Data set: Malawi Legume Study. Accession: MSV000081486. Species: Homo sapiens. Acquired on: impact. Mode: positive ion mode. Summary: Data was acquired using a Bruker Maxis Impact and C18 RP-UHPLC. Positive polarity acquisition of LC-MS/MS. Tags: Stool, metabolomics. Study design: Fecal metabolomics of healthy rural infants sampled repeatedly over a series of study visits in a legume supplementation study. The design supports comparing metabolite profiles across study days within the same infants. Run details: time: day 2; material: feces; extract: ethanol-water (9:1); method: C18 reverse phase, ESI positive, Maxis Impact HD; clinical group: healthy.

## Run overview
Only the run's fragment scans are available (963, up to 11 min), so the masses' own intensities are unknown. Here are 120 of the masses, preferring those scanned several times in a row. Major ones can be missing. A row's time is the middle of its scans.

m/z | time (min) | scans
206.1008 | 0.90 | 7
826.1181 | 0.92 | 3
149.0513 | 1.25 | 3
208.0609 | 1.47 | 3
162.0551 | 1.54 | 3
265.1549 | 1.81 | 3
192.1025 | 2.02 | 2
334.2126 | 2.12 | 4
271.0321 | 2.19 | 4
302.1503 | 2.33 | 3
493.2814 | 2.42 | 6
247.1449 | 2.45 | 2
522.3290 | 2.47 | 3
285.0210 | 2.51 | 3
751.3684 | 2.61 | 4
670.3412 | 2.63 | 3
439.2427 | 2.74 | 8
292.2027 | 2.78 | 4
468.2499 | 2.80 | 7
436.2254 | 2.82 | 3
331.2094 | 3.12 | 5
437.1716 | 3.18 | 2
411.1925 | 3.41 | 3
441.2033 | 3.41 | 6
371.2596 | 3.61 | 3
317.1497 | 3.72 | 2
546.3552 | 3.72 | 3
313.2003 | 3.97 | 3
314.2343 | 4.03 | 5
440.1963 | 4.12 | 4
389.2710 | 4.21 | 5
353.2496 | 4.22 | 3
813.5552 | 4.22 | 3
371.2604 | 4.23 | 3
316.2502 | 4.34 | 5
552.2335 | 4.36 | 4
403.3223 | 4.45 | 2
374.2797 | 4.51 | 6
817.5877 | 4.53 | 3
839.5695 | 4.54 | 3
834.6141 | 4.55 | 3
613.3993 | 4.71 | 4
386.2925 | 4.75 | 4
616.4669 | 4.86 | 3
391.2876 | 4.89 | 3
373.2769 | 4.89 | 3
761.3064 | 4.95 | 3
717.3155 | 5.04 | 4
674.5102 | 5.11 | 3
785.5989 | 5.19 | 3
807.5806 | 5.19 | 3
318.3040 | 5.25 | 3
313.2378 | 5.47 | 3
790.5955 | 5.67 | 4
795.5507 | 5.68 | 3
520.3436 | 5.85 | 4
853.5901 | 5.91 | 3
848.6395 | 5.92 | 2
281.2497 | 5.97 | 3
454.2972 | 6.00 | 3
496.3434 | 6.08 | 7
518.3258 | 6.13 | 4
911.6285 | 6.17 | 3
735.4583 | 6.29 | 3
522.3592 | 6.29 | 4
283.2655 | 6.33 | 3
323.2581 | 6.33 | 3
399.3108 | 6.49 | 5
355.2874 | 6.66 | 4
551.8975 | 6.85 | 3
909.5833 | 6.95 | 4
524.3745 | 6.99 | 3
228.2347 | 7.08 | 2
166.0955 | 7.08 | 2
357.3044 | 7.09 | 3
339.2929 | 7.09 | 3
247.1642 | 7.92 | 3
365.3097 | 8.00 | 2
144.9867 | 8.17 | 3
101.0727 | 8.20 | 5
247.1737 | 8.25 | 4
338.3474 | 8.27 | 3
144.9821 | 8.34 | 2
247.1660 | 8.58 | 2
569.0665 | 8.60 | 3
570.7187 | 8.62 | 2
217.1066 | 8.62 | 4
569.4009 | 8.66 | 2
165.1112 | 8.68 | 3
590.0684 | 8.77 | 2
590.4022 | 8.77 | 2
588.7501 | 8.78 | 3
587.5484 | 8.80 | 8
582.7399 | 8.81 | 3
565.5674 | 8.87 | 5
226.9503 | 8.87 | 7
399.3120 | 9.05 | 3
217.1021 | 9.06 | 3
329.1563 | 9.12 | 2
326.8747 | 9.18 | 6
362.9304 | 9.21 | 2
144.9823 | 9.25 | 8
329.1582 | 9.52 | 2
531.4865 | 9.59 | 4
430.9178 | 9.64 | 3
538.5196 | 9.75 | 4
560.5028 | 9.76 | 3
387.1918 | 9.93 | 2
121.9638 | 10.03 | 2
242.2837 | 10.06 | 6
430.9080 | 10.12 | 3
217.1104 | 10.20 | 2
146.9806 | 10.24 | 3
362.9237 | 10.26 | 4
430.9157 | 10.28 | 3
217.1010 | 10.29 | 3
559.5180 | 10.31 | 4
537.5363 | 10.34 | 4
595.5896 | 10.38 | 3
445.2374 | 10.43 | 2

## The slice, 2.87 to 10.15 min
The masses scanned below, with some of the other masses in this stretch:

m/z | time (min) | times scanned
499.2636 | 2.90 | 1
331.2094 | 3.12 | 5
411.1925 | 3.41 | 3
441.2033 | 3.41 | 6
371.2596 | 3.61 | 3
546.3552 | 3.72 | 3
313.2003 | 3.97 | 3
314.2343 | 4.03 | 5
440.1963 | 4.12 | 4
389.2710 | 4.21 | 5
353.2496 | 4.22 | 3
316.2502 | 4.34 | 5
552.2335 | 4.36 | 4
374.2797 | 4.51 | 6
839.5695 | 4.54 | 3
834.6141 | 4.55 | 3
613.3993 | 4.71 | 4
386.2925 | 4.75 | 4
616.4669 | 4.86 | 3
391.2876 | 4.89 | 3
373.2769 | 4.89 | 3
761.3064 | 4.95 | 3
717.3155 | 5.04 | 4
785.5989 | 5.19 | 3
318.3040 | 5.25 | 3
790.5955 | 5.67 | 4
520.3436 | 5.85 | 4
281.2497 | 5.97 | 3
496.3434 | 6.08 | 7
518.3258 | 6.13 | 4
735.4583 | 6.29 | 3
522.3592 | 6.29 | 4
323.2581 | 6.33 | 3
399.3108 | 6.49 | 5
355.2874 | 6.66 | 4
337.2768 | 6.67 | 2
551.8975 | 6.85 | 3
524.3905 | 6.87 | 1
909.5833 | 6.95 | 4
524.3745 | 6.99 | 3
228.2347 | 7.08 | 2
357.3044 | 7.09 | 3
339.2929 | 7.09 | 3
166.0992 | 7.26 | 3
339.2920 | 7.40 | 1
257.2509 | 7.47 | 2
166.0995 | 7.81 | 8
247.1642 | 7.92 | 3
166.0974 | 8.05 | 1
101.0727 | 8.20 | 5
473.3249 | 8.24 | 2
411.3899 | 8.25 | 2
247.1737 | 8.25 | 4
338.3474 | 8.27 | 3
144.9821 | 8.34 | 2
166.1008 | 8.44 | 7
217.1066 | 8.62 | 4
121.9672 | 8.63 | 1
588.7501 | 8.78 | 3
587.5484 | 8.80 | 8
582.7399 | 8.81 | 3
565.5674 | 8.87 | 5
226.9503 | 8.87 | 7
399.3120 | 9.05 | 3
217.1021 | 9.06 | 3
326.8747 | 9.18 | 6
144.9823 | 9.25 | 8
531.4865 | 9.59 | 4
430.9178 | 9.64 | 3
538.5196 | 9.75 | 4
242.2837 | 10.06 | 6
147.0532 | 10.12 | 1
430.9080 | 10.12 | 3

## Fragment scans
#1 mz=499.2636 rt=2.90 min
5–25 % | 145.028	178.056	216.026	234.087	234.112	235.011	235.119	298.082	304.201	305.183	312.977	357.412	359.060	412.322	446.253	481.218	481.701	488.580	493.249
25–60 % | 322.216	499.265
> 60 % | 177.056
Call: Tentatively Di-feruloyl-spermidine, COc1cc(C=CC(=O)NCCCCNCCCNC(=O)C=Cc2ccc(O)c(OC)c2)ccc1O (C27H35N3O6, [M+H]+). The selected precursor is its M+1 isotope peak. Confidence 0.50.

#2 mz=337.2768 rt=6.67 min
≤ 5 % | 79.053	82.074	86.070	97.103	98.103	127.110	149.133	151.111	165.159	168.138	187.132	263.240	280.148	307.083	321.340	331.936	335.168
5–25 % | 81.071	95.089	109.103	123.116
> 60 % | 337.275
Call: Composition C21H37O3+; not identified further. A better scan would help confirm this.

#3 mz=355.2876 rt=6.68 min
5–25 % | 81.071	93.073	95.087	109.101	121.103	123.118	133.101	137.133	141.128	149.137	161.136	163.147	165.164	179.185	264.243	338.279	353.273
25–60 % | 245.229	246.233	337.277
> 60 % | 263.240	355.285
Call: Composition C21H39O4+; not identified further. A better scan would help confirm this.

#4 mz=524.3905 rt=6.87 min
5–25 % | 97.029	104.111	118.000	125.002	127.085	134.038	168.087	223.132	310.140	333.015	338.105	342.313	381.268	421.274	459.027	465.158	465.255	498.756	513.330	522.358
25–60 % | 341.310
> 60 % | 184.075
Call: By mass alone: 97.029 C5H5O2+. No formula scored well. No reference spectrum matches.

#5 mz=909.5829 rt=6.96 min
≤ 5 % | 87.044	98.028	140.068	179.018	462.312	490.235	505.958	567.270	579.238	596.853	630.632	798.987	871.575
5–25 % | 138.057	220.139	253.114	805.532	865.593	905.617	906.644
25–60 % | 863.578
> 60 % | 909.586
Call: Mass differences fit CO2 to 865.593, CH2O2 to 863.578. By mass alone: 87.044 C4H7O2+. No formula scored well. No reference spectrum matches.

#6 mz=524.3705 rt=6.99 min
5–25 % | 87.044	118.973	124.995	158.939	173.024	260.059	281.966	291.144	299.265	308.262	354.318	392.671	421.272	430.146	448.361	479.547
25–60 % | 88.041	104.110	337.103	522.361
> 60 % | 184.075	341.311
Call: Composition C26H55NO7P+; not identified further.

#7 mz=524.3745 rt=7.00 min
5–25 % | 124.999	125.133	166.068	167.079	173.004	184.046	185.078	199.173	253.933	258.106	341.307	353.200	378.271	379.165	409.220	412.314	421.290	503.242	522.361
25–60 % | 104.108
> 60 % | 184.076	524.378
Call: By mass alone: 125.133 C9H17+. No formula scored well. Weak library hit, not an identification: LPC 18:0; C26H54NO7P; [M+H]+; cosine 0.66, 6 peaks.

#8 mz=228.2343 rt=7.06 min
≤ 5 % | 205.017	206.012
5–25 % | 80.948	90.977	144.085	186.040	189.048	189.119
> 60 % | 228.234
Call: Tentative composition C14H30NO+. A better scan would help confirm this.

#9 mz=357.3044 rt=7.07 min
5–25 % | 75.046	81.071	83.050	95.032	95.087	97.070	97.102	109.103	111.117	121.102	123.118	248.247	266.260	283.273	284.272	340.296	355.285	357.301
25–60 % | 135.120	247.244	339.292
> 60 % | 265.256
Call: Mass differences fit H2O to 339.292. By mass alone: 121.102 C9H13+, 111.117 C8H15+, 97.102 C7H13+, 95.087 C7H11+, 83.050 C5H7O+, 81.071 C6H9+. No formula scored well. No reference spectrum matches.

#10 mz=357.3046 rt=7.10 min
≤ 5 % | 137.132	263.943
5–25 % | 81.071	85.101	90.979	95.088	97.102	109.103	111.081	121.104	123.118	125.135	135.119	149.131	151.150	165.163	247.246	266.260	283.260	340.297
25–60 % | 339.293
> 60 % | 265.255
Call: Mass differences fit H2O to 339.293. By mass alone: 123.118 C9H15+, 111.081 C7H11O+, 97.102 C7H13+, 85.101 C6H13+, 81.071 C6H9+. No formula scored well. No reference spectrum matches.

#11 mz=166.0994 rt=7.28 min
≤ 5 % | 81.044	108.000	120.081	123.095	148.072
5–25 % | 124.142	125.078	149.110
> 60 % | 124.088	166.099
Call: Mass differences fit C2H2O to 124.088. By mass alone: 120.081 C8H10N+. No formula scored well. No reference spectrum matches.

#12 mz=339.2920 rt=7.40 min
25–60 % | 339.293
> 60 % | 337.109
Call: Tentative composition C21H39O3+. A better scan would help confirm this. Some main peaks are unassigned, so the spectrum may be mixed.

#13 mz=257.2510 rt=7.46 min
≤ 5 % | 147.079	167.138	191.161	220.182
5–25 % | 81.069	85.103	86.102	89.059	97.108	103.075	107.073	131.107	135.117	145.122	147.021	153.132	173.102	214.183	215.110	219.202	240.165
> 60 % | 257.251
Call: No formula scored well. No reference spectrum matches.

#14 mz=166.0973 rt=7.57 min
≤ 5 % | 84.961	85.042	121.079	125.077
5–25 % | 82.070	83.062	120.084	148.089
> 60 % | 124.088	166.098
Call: Tentative composition C8H12N3O+. A better scan would help confirm this. Confidence 0.67.
Annotated peaks: 124.088 C6H10N3+ (loss of C2H2O) | 166.098 C8H12N3O+ precursor

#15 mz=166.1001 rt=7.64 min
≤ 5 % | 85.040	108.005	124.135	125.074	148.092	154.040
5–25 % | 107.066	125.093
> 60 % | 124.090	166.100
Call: Mass differences fit C2H2O to 124.090. No formula scored well. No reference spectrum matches.

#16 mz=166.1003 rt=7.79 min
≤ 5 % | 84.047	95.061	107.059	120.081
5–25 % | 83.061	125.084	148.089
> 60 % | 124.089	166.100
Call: Mass differences fit C2H2O to 124.089. No formula scored well. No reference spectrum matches.

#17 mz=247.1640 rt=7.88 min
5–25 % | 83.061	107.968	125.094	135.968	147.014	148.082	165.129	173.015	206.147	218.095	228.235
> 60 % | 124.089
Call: Tentative composition C11H23N2O4+. A better scan would help confirm this. Confidence 0.70.
Annotated peaks: 83.061 C4H7N2+

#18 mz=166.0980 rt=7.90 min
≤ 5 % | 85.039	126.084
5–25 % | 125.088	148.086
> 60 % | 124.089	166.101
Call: Ranked ion formulas (unconfirmed): C8H12N3O+ 0.84. If right, neutral C8H11N3O, [M+H]+. Under C8H12N3O+: fragment formulas: 148.086 C8H10N3+, 85.039 C3H5N2O+. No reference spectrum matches.

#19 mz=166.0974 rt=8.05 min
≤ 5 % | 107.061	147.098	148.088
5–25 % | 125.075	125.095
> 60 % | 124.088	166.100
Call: Ranked ion formulas (unconfirmed): C8H12N3O+ 0.80. If right, neutral C8H11N3O, [M+H]+. Under C8H12N3O+: fragments: 148.088 C8H10N3+, 107.061 C6H7N2+. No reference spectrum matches.

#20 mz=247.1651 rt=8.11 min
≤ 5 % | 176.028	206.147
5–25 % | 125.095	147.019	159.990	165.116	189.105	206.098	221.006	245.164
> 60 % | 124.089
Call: Composition C12H19N6+; not identified further. A better scan would help confirm this. Some main peaks are unassigned, so the spectrum may be mixed.

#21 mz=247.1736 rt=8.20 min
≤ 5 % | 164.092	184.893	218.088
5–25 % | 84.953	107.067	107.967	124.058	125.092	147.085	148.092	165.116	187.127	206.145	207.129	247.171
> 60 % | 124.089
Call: Possibly a dimer of the ion at 124.089. Ranked ion formulas (unconfirmed): C13H27O2S+ 0.13. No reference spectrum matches.

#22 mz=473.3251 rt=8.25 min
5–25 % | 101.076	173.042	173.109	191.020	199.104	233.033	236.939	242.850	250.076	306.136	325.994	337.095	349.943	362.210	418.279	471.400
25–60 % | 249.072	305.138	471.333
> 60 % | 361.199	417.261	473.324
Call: [M+H]+ of C29H44O5; a weak lead is CC(C=O)=CC=COC(=O)CC(C)C1CCC2C3C(O)CC4CC(O)CCC4(C)C3CCC12C or something close to it. Confidence 0.56.
Chance of each structure for C29H44O5 [M+H]+: CC(C=O)=CC=COC(=O)CC(C)C1CCC2C3C(O)CC4CC(O)CCC4(C)C3CCC12C, p=0.22 | something else, p=0.78
Annotated peaks: 305.138 C17H21O5+ | 361.199 C21H29O5+ | 417.261 C25H37O5+ (loss of C4H8) | 473.324 C29H45O5+ precursor

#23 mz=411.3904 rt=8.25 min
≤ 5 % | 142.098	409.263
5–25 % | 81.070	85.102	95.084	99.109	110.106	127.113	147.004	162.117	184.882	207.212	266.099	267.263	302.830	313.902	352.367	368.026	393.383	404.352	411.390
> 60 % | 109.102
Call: By mass alone: 127.113 C8H15O+, 109.102 C8H13+, 85.102 C6H13+, 81.070 C6H9+. No formula scored well. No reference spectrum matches.

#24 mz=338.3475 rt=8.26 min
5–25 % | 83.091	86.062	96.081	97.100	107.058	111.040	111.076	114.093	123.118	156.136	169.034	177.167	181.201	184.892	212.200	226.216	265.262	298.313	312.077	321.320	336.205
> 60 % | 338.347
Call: Mass differences fit NH3 to 321.320. By mass alone: 97.100 C7H13+, 96.081 C6H10N+. No formula scored well. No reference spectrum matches.

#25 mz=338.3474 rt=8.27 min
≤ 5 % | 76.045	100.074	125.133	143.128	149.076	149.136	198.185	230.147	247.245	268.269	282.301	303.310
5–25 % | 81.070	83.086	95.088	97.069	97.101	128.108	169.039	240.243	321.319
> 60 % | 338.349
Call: Mass differences fit NH3 to 321.319, H2O + NH3 to 303.310. By mass alone: 125.133 C9H17+, 97.101 C7H13+, 83.086 C6H11+, 81.070 C6H9+. No formula scored well. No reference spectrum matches.

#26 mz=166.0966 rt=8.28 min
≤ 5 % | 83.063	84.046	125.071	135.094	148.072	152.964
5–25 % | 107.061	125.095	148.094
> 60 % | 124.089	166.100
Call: Ranked ion formulas (unconfirmed): C8H12N3O+ 0.37. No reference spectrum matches.

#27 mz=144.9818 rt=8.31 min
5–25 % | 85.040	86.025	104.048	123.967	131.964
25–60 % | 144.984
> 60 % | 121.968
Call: Likely inorganic or metal-containing ion. Confidence 0.80.

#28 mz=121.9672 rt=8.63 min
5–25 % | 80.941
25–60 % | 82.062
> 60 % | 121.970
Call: Likely inorganic or metal-containing ion. A better scan would help confirm this. Confidence 0.66.

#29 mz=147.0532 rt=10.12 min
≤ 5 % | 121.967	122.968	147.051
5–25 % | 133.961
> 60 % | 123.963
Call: Likely inorganic or metal-containing ion. Confidence 0.80.

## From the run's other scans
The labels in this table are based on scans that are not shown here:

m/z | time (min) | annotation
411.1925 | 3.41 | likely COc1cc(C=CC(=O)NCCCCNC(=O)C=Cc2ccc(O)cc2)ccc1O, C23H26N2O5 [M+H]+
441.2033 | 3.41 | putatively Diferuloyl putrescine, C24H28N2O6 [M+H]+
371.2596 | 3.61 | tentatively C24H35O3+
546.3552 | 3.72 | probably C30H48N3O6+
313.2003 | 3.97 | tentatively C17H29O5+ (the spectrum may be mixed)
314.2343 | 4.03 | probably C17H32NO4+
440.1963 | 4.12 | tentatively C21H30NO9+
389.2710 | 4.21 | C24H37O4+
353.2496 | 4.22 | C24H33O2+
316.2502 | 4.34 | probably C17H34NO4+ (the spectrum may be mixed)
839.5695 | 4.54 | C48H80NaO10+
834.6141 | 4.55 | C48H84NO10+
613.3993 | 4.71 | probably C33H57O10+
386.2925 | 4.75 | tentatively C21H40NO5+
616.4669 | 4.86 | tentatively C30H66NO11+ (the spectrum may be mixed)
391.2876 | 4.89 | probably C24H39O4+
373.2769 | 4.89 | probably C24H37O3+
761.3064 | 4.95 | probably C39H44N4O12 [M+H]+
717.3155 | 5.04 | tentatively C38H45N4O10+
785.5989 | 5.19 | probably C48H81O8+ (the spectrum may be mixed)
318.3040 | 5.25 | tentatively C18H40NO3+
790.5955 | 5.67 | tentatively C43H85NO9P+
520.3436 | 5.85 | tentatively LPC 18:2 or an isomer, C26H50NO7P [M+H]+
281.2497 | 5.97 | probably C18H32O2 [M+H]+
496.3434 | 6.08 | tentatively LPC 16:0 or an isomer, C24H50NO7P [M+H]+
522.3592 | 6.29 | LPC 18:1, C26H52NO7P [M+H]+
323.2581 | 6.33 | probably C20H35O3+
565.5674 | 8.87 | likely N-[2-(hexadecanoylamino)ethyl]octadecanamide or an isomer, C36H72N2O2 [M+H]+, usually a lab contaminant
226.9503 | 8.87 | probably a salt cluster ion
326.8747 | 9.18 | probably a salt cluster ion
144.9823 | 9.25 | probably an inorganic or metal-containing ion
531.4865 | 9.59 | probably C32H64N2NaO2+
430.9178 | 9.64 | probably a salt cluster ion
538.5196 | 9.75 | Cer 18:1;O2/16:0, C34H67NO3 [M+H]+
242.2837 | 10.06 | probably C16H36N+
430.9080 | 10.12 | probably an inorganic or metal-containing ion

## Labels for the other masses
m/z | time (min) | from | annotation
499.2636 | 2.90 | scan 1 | perhaps an isotope peak of C27H36N3O6+
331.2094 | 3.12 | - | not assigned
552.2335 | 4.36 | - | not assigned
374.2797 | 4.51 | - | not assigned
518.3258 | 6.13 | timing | probably [M+Na]+ of the molecule that gives 496.3434 (tentatively LPC 16:0 or an isomer)
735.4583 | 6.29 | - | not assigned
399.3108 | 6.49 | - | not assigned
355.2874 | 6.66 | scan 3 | probably C21H39O4+
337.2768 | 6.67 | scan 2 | probably C21H37O3+
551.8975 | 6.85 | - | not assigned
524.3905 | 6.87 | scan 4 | not assigned
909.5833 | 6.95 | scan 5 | not assigned
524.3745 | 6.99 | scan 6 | probably C26H55NO7P+
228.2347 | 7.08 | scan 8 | tentatively C14H30NO+
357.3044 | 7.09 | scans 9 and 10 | not assigned
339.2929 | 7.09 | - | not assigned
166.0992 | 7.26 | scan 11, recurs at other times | not assigned (perhaps background, or a peak's tail)
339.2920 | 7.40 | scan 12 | tentatively C21H39O3+ (the spectrum may be mixed)
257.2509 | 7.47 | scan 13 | not assigned
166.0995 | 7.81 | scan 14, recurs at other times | tentatively C8H12N3O+ (perhaps background, or a peak's tail)
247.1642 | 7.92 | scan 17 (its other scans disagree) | tentatively C11H23N2O4+
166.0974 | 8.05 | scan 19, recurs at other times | not assigned (perhaps background, or a peak's tail)
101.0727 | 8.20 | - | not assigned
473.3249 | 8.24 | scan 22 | tentatively CC(C=O)=CC=COC(=O)CC(C)C1CCC2C3C(O)CC4CC(O)CCC4(C)C3CCC12C or an isomer, C29H44O5 [M+H]+
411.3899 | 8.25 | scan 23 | not assigned
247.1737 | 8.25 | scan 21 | not assigned
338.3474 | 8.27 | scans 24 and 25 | not assigned
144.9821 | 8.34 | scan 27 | probably an inorganic or metal-containing ion
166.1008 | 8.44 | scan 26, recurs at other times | not assigned (perhaps background, or a peak's tail)
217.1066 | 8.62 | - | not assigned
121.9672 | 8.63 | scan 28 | probably an inorganic or metal-containing ion
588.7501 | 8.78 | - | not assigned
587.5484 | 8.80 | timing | probably [M+Na]+ of the molecule that gives 565.5674 (likely N-[2-(hexadecanoylamino)ethyl]octadecanamide or an isomer), usually a lab contaminant
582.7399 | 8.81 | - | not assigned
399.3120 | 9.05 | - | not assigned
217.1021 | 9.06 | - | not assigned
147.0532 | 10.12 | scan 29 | probably an inorganic or metal-containing ion

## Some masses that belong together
- At 6.08 min, 2 masses probably come from one molecule, tentatively LPC 16:0 or an isomer (C24H50NO7P): 496.3434 [M+H]+ and 518.3258 [M+Na]+.
- At 8.87 min, 2 masses probably come from one molecule, likely N-[2-(hexadecanoylamino)ethyl]octadecanamide or an isomer (C36H72N2O2), usually a lab contaminant: 565.5674 [M+H]+ and 587.5484 [M+Na]+.